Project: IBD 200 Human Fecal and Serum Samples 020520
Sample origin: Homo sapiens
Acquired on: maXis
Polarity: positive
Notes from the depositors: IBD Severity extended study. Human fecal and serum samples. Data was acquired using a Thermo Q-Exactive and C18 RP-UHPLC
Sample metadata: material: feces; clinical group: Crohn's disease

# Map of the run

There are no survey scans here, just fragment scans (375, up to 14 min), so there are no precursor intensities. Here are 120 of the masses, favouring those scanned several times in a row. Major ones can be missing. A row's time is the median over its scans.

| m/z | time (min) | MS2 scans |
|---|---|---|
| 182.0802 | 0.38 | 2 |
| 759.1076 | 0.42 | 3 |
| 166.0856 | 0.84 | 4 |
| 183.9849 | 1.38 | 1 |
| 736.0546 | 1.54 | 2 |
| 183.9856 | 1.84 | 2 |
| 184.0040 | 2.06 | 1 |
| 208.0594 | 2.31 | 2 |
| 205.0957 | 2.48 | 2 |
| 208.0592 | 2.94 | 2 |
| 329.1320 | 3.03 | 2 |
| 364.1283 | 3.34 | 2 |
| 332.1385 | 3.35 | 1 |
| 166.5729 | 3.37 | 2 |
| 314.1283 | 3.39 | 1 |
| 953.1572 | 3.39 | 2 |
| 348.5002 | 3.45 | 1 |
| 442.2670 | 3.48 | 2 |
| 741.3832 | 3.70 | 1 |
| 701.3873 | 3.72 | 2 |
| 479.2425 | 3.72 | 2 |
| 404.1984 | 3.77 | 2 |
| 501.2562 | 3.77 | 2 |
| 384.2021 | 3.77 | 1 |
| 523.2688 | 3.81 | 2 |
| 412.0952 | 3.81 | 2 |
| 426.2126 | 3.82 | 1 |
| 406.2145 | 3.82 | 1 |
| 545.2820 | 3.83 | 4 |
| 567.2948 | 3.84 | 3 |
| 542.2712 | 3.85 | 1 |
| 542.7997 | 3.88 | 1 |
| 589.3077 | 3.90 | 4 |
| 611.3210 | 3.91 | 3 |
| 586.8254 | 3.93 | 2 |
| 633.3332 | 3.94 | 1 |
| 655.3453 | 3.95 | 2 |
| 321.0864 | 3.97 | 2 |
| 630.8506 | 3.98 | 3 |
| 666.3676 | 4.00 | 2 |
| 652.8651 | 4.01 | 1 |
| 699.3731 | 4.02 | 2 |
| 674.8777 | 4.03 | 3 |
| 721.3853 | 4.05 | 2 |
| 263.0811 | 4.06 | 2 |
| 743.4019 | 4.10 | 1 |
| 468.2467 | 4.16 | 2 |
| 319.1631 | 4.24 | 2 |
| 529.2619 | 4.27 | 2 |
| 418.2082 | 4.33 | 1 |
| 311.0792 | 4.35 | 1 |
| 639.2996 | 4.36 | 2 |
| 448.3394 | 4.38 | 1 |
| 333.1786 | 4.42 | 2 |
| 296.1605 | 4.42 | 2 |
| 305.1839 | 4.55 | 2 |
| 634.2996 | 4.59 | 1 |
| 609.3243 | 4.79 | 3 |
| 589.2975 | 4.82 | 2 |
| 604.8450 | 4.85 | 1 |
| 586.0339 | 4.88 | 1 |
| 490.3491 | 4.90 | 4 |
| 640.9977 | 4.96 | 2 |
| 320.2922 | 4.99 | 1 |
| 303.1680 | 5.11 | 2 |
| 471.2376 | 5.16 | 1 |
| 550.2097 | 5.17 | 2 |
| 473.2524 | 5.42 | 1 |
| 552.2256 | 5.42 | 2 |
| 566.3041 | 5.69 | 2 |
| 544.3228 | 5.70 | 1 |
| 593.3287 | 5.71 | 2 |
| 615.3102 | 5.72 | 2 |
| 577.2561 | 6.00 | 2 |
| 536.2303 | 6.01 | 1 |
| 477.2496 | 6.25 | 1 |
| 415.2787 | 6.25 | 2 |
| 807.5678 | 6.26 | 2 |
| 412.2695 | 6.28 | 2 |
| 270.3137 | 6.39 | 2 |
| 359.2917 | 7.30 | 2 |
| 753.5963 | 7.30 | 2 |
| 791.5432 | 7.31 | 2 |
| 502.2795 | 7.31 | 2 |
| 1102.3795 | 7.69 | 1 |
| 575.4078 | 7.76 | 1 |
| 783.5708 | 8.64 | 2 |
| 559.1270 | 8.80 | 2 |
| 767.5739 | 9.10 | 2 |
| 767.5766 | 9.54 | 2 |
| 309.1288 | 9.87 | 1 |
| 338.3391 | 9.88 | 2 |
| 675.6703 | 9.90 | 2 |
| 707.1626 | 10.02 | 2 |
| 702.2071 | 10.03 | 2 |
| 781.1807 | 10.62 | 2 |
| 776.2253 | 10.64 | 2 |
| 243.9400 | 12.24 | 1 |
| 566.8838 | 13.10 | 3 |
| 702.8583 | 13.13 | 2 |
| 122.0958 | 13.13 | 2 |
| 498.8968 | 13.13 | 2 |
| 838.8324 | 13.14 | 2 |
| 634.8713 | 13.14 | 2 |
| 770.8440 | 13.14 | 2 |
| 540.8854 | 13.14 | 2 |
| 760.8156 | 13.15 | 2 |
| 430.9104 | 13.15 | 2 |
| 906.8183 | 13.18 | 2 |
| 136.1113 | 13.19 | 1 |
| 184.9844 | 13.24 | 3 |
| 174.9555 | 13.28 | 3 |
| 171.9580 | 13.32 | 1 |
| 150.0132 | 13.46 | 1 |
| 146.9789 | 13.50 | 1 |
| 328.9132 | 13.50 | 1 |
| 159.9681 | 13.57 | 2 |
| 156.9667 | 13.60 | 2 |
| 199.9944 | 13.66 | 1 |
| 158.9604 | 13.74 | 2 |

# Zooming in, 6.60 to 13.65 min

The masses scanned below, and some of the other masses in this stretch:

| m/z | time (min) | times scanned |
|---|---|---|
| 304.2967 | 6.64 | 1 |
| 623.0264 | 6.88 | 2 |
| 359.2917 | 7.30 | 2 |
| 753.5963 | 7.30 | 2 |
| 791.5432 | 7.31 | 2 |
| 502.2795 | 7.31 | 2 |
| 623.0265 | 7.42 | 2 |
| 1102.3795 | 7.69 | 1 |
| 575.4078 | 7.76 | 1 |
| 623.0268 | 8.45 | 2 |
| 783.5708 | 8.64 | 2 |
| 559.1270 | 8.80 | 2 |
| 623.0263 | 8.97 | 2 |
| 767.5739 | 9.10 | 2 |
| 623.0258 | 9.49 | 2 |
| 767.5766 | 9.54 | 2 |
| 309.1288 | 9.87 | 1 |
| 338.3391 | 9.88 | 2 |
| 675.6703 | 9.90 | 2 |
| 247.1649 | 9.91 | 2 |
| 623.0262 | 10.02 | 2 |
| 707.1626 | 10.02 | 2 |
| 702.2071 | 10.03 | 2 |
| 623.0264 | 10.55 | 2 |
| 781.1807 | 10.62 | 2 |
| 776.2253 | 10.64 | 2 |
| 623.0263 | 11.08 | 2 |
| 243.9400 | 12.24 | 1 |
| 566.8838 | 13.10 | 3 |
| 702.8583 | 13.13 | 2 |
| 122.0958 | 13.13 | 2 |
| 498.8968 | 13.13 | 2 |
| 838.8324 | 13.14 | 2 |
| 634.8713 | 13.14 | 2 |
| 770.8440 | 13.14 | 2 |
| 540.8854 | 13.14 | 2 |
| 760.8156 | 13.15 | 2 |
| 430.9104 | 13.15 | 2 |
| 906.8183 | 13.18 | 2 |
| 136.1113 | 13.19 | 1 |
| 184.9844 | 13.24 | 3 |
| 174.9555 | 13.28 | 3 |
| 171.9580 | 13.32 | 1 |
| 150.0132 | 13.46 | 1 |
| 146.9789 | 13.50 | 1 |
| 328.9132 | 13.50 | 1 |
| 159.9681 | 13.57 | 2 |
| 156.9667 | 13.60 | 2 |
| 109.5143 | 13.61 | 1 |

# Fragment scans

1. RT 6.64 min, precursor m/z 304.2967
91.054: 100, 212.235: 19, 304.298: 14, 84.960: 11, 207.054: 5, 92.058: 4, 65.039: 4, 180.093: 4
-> Candidate ion formulas, none certain: C21H38N+ 0.62. Under C21H38N+: fragments: 91.054 C7H7+, 65.039 C5H5+.

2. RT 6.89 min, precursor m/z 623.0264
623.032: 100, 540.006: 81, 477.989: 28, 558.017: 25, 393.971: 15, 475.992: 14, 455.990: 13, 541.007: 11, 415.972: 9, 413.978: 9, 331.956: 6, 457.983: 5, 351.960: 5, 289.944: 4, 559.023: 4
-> Reads as inorganic or metal-containing ion. This scan alone may not settle the call.

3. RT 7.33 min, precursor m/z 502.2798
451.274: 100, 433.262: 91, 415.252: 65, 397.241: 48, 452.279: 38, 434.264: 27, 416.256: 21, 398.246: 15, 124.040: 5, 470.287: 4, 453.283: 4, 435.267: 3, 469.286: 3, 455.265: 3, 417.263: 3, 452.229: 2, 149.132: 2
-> Candidate ion formulas, none certain: C25H44NO7S+ 0.38.

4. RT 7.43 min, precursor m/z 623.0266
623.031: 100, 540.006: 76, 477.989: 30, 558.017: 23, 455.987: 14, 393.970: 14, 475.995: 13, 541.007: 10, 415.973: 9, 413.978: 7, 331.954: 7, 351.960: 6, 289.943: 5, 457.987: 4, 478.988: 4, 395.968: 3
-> Reads as inorganic or metal-containing ion. This scan alone may not settle the call.

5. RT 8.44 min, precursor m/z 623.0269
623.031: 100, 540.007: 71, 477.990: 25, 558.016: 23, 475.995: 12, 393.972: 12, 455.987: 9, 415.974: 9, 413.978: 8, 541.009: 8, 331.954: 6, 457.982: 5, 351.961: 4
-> Reads as inorganic or metal-containing ion. This scan alone may not settle the call.

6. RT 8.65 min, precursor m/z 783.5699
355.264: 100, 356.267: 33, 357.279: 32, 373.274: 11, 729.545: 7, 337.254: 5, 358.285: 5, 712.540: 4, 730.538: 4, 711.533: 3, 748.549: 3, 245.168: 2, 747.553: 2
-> Tentatively CC(CCC(=O)O)C1CCC2C3C(O)CC4CC(OC(=O)CCC(C)C5CCC6C7C(O)CC8CC(O)CCC8(C)C7CC(O)C56C)CCC4(C)C3CCC12C or a related isomer (C48H78O8, [M+H]+).
Fragment ions:
  337.254 C24H33O+
  355.264 C24H35O2+
  357.279 C24H37O2+
  373.274 C24H37O3+
  729.545 C48H73O5+ loss of 3 H2O
Chance of each structure for C48H78O8 [M+H]+:
  CC(CCC(=O)O)C1CCC2C3C(O)CC4CC(OC(=O)CCC(C)C5CCC6C7C(O)CC8CC(O)CCC8(C)C7CC(O)C56C)CCC4(C)C3CCC12C: 35%
  CC(CCC(=O)OC1CCC2(C)C(C1)CC(O)C1C2CC(O)C2(C)C(C(C)CCC(=O)O)CCC12)C1CCC2C3CCC4CC(O)CCC4(C)C3CC(O)C12C: 12%
  CC(CCC(=O)OC1CCC2(C)C(C1)CC(O)C1C2CC(O)C2(C)C(C(C)CCC(=O)O)CCC12)C1CCC2C3C(O)CC4CC(O)CCC4(C)C3CCC12C: 7%
  not listed: 46%

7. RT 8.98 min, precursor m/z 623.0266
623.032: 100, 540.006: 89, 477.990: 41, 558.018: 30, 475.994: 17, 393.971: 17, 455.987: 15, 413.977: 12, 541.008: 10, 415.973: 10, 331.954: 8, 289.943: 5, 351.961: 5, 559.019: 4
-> Reads as inorganic or metal-containing ion. This scan alone may not settle the call.

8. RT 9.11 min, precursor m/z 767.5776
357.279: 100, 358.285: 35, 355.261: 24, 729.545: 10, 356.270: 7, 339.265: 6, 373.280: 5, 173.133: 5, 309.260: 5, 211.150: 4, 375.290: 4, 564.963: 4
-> Ion C48H79O7+, likely [M+H]+ of C48H78O7; structure open. Likely class: Steroids and steroid derivatives.
Fragment ions:
  173.133 C13H17+
  211.150 C16H19+
  309.260 C23H33+
  357.279 C24H37O2+
  358.285 C24H38O2+•
  375.290 C24H39O3+
Chance of each structure for C48H78O7 [M+H]+:
  CC(CCC(=O)OC1CCC2(C)C(C1)CC(O)C1C2CCC2(C)C(C(C)CCC(=O)O)CCC12)C1CCC2C3C(O)CC4CC(O)CCC4(C)C3CCC12C: 12%
  CC(CCC(=O)OC1CCC2(C)C(CCC3C2CC(O)C2(C)C(C(C)CCC(=O)O)CCC32)C1)C1CCC2C3CCC4CC(O)CCC4(C)C3CC(O)C12C: 8%
  CC(CCC(=O)O)C1CCC2C3C(O)CC4CC(OC(=O)CCC(C)C5CCC6C7CCC8CC(O)CCC8(C)C7CC(O)C56C)CCC4(C)C3CCC12C: 3%
  CC(CCC(=O)OC1CCC2(C)C(C1)CC(O)C1C2CCC2(C)C(C(C)CCC(=O)O)CCC12)C1CCC2C3CC(O)C4CC(O)CCC4(C)C3CCC12C: 3%
  CC(CCC(=O)OC1CC2CC(O)CCC2(C)C2CCC3(C)C(C(C)CCC(=O)O)CCC3C12)C1CCC2C3C(O)CC4CC(O)CCC4(C)C3CCC12C: 3%
  not listed: 71%

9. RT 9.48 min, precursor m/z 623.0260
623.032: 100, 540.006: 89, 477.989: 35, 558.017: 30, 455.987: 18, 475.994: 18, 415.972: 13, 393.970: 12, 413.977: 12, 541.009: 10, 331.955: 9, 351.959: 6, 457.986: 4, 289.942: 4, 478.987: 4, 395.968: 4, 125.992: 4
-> Reads as inorganic or metal-containing ion.

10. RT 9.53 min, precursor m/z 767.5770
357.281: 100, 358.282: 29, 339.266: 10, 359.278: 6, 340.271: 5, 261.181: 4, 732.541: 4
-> Ion C48H79O7+, likely [M+H]+ of C48H78O7; structure open. Likely class: Steroids and steroid derivatives. This scan alone may not settle the call.
Fragment ions:
  357.281 C24H37O2+
  359.278 C20H39O5+
Chance of each structure for C48H78O7 [M+H]+:
  CC(CCC(=O)OC1CCC2(C)C(C1)CC(O)C1C2CCC2(C)C(C(C)CCC(=O)O)CCC12)C1CCC2C3C(O)CC4CC(O)CCC4(C)C3CCC12C: 11%
  CC(CCC(=O)OC1CCC2(C)C(CCC3C2CC(O)C2(C)C(C(C)CCC(=O)O)CCC32)C1)C1CCC2C3CCC4CC(O)CCC4(C)C3CC(O)C12C: 8%
  CC(CCC(=O)O)C1CCC2C3C(O)CC4CC(OC(=O)CCC(C)C5CCC6C7CCC8CC(O)CCC8(C)C7CC(O)C56C)CCC4(C)C3CCC12C: 3%
  CC(CCC(=O)OC1CCC2(C)C(C1)CC(O)C1C2CCC2(C)C(C(C)CCC(=O)O)CCC12)C1CCC2C3CC(O)C4CC(O)CCC4(C)C3CCC12C: 3%
  CC(CCC(=O)OC1CC2CC(O)CCC2(C)C2CCC3(C)C(C(C)CCC(=O)O)CCC3C12)C1CCC2C3C(O)CC4CC(O)CCC4(C)C3CCC12C: 3%
  not listed: 72%

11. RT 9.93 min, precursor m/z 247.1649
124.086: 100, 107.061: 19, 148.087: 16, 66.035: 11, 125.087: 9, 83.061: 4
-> Ion formula probably C12H19N6+.
Fragment ions:
  66.035 C4H4N+ loss of C8H15N5
  83.061 C4H7N2+ loss of C8H12N4
  107.061 C6H7N2+ loss of C6H12N4
  124.086 C6H10N3+ loss of C6H9N3
  148.087 C8H10N3+ loss of C4H9N3

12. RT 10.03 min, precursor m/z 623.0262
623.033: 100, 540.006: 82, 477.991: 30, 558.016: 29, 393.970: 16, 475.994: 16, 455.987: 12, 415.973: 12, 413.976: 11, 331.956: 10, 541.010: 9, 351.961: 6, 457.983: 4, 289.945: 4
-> Reads as inorganic or metal-containing ion. This scan alone may not settle the call.

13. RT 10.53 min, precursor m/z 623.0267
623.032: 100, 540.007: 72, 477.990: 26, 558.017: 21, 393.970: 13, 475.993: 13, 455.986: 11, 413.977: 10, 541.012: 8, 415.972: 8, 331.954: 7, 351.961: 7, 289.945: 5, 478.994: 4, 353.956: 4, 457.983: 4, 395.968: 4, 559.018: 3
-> Reads as inorganic or metal-containing ion. This scan alone may not settle the call.

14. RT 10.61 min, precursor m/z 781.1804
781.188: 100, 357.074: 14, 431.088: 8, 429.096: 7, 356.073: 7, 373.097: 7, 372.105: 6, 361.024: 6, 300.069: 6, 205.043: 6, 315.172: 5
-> Reads as siloxane background ion. This scan alone may not settle the call.

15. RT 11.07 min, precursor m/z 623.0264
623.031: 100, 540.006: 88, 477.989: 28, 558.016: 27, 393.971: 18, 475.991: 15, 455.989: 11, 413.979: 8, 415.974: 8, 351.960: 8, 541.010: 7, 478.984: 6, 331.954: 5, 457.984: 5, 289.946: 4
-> Reads as inorganic or metal-containing ion. This scan alone may not settle the call.

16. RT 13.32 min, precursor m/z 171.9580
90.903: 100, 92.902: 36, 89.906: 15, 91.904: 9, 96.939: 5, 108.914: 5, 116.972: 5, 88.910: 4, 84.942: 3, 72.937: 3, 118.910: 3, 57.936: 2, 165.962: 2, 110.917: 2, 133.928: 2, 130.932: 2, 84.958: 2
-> Reads as inorganic or metal-containing ion.

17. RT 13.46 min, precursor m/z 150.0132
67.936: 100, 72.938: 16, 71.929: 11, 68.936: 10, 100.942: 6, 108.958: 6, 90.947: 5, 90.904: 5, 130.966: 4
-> Reads as inorganic or metal-containing ion.

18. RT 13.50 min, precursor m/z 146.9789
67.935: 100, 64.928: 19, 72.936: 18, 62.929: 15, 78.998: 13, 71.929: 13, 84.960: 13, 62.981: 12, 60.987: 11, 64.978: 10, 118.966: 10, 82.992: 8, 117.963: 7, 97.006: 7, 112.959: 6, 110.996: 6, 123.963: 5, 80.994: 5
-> Reads as inorganic or metal-containing ion.

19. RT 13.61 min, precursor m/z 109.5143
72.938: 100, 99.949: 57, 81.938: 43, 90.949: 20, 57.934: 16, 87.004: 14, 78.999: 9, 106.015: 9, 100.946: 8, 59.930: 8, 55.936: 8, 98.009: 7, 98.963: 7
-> Reads as inorganic or metal-containing ion.

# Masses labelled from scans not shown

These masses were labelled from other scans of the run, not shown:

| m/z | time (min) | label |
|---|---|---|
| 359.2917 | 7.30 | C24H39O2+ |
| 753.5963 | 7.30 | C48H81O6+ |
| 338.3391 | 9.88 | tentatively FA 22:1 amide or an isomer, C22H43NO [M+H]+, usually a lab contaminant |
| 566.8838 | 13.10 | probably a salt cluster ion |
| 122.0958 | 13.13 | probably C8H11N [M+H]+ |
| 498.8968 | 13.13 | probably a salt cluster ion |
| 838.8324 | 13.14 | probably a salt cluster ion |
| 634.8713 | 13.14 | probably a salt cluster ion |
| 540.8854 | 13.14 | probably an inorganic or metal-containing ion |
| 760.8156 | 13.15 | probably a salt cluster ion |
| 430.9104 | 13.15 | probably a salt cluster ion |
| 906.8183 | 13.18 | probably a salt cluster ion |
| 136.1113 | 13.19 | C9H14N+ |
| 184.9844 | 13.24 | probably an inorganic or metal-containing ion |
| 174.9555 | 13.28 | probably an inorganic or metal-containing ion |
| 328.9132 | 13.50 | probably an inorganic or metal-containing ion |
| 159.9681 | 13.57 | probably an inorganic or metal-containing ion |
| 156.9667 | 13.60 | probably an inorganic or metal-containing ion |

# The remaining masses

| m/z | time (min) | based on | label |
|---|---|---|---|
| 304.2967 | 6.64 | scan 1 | unassigned |
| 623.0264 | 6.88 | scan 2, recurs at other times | probably an inorganic or metal-containing ion (perhaps background, or a peak's tail) |
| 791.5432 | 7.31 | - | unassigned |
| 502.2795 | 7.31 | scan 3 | unassigned |
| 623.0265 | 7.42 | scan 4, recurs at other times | probably an inorganic or metal-containing ion (perhaps background, or a peak's tail) |
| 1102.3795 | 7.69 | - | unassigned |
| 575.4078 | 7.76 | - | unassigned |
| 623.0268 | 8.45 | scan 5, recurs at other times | probably an inorganic or metal-containing ion (perhaps background, or a peak's tail) |
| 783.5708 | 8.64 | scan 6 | tentatively CC(CCC(=O)O)C1CCC2C3C(O)CC4CC(OC(=O)CCC(C)C5CCC6C7C(O)CC8CC(O)CCC8(C)C7CC(O)C56C)CCC4(C)C3CCC12C or an isomer, C48H78O8 [M+H]+ |
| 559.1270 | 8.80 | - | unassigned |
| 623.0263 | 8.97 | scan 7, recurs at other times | probably an inorganic or metal-containing ion (perhaps background, or a peak's tail) |
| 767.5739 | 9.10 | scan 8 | probably C48H78O7 [M+H]+ |
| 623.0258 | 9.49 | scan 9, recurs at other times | probably an inorganic or metal-containing ion (perhaps background, or a peak's tail) |
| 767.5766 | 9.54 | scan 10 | probably C48H78O7 [M+H]+ |
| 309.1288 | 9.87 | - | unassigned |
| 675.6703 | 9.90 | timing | probably [2M+H]+ of the molecule that gives 338.3391 (tentatively FA 22:1 amide or an isomer), usually a lab contaminant |
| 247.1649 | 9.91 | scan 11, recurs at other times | tentatively C12H19N6+ (perhaps background, or a peak's tail) |
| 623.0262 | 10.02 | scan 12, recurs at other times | probably an inorganic or metal-containing ion (perhaps background, or a peak's tail) |
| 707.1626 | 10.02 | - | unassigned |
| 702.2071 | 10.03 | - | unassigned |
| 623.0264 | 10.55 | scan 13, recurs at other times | probably an inorganic or metal-containing ion (perhaps background, or a peak's tail) |
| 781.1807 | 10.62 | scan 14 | probably a siloxane background ion |
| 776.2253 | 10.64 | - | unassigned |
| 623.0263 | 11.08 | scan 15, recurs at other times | probably an inorganic or metal-containing ion (perhaps background, or a peak's tail) |
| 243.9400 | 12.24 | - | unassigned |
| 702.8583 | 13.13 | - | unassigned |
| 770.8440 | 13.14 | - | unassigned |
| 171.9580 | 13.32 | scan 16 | probably an inorganic or metal-containing ion |
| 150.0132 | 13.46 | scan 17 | probably an inorganic or metal-containing ion |
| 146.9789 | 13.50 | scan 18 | probably an inorganic or metal-containing ion |
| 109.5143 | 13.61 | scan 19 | probably an inorganic or metal-containing ion |

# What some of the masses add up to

- At 9.88 min, 2 masses probably come from one molecule, tentatively FA 22:1 amide or an isomer (C22H43NO), usually a lab contaminant: 338.3391 [M+H]+ and 675.6703 [2M+H]+.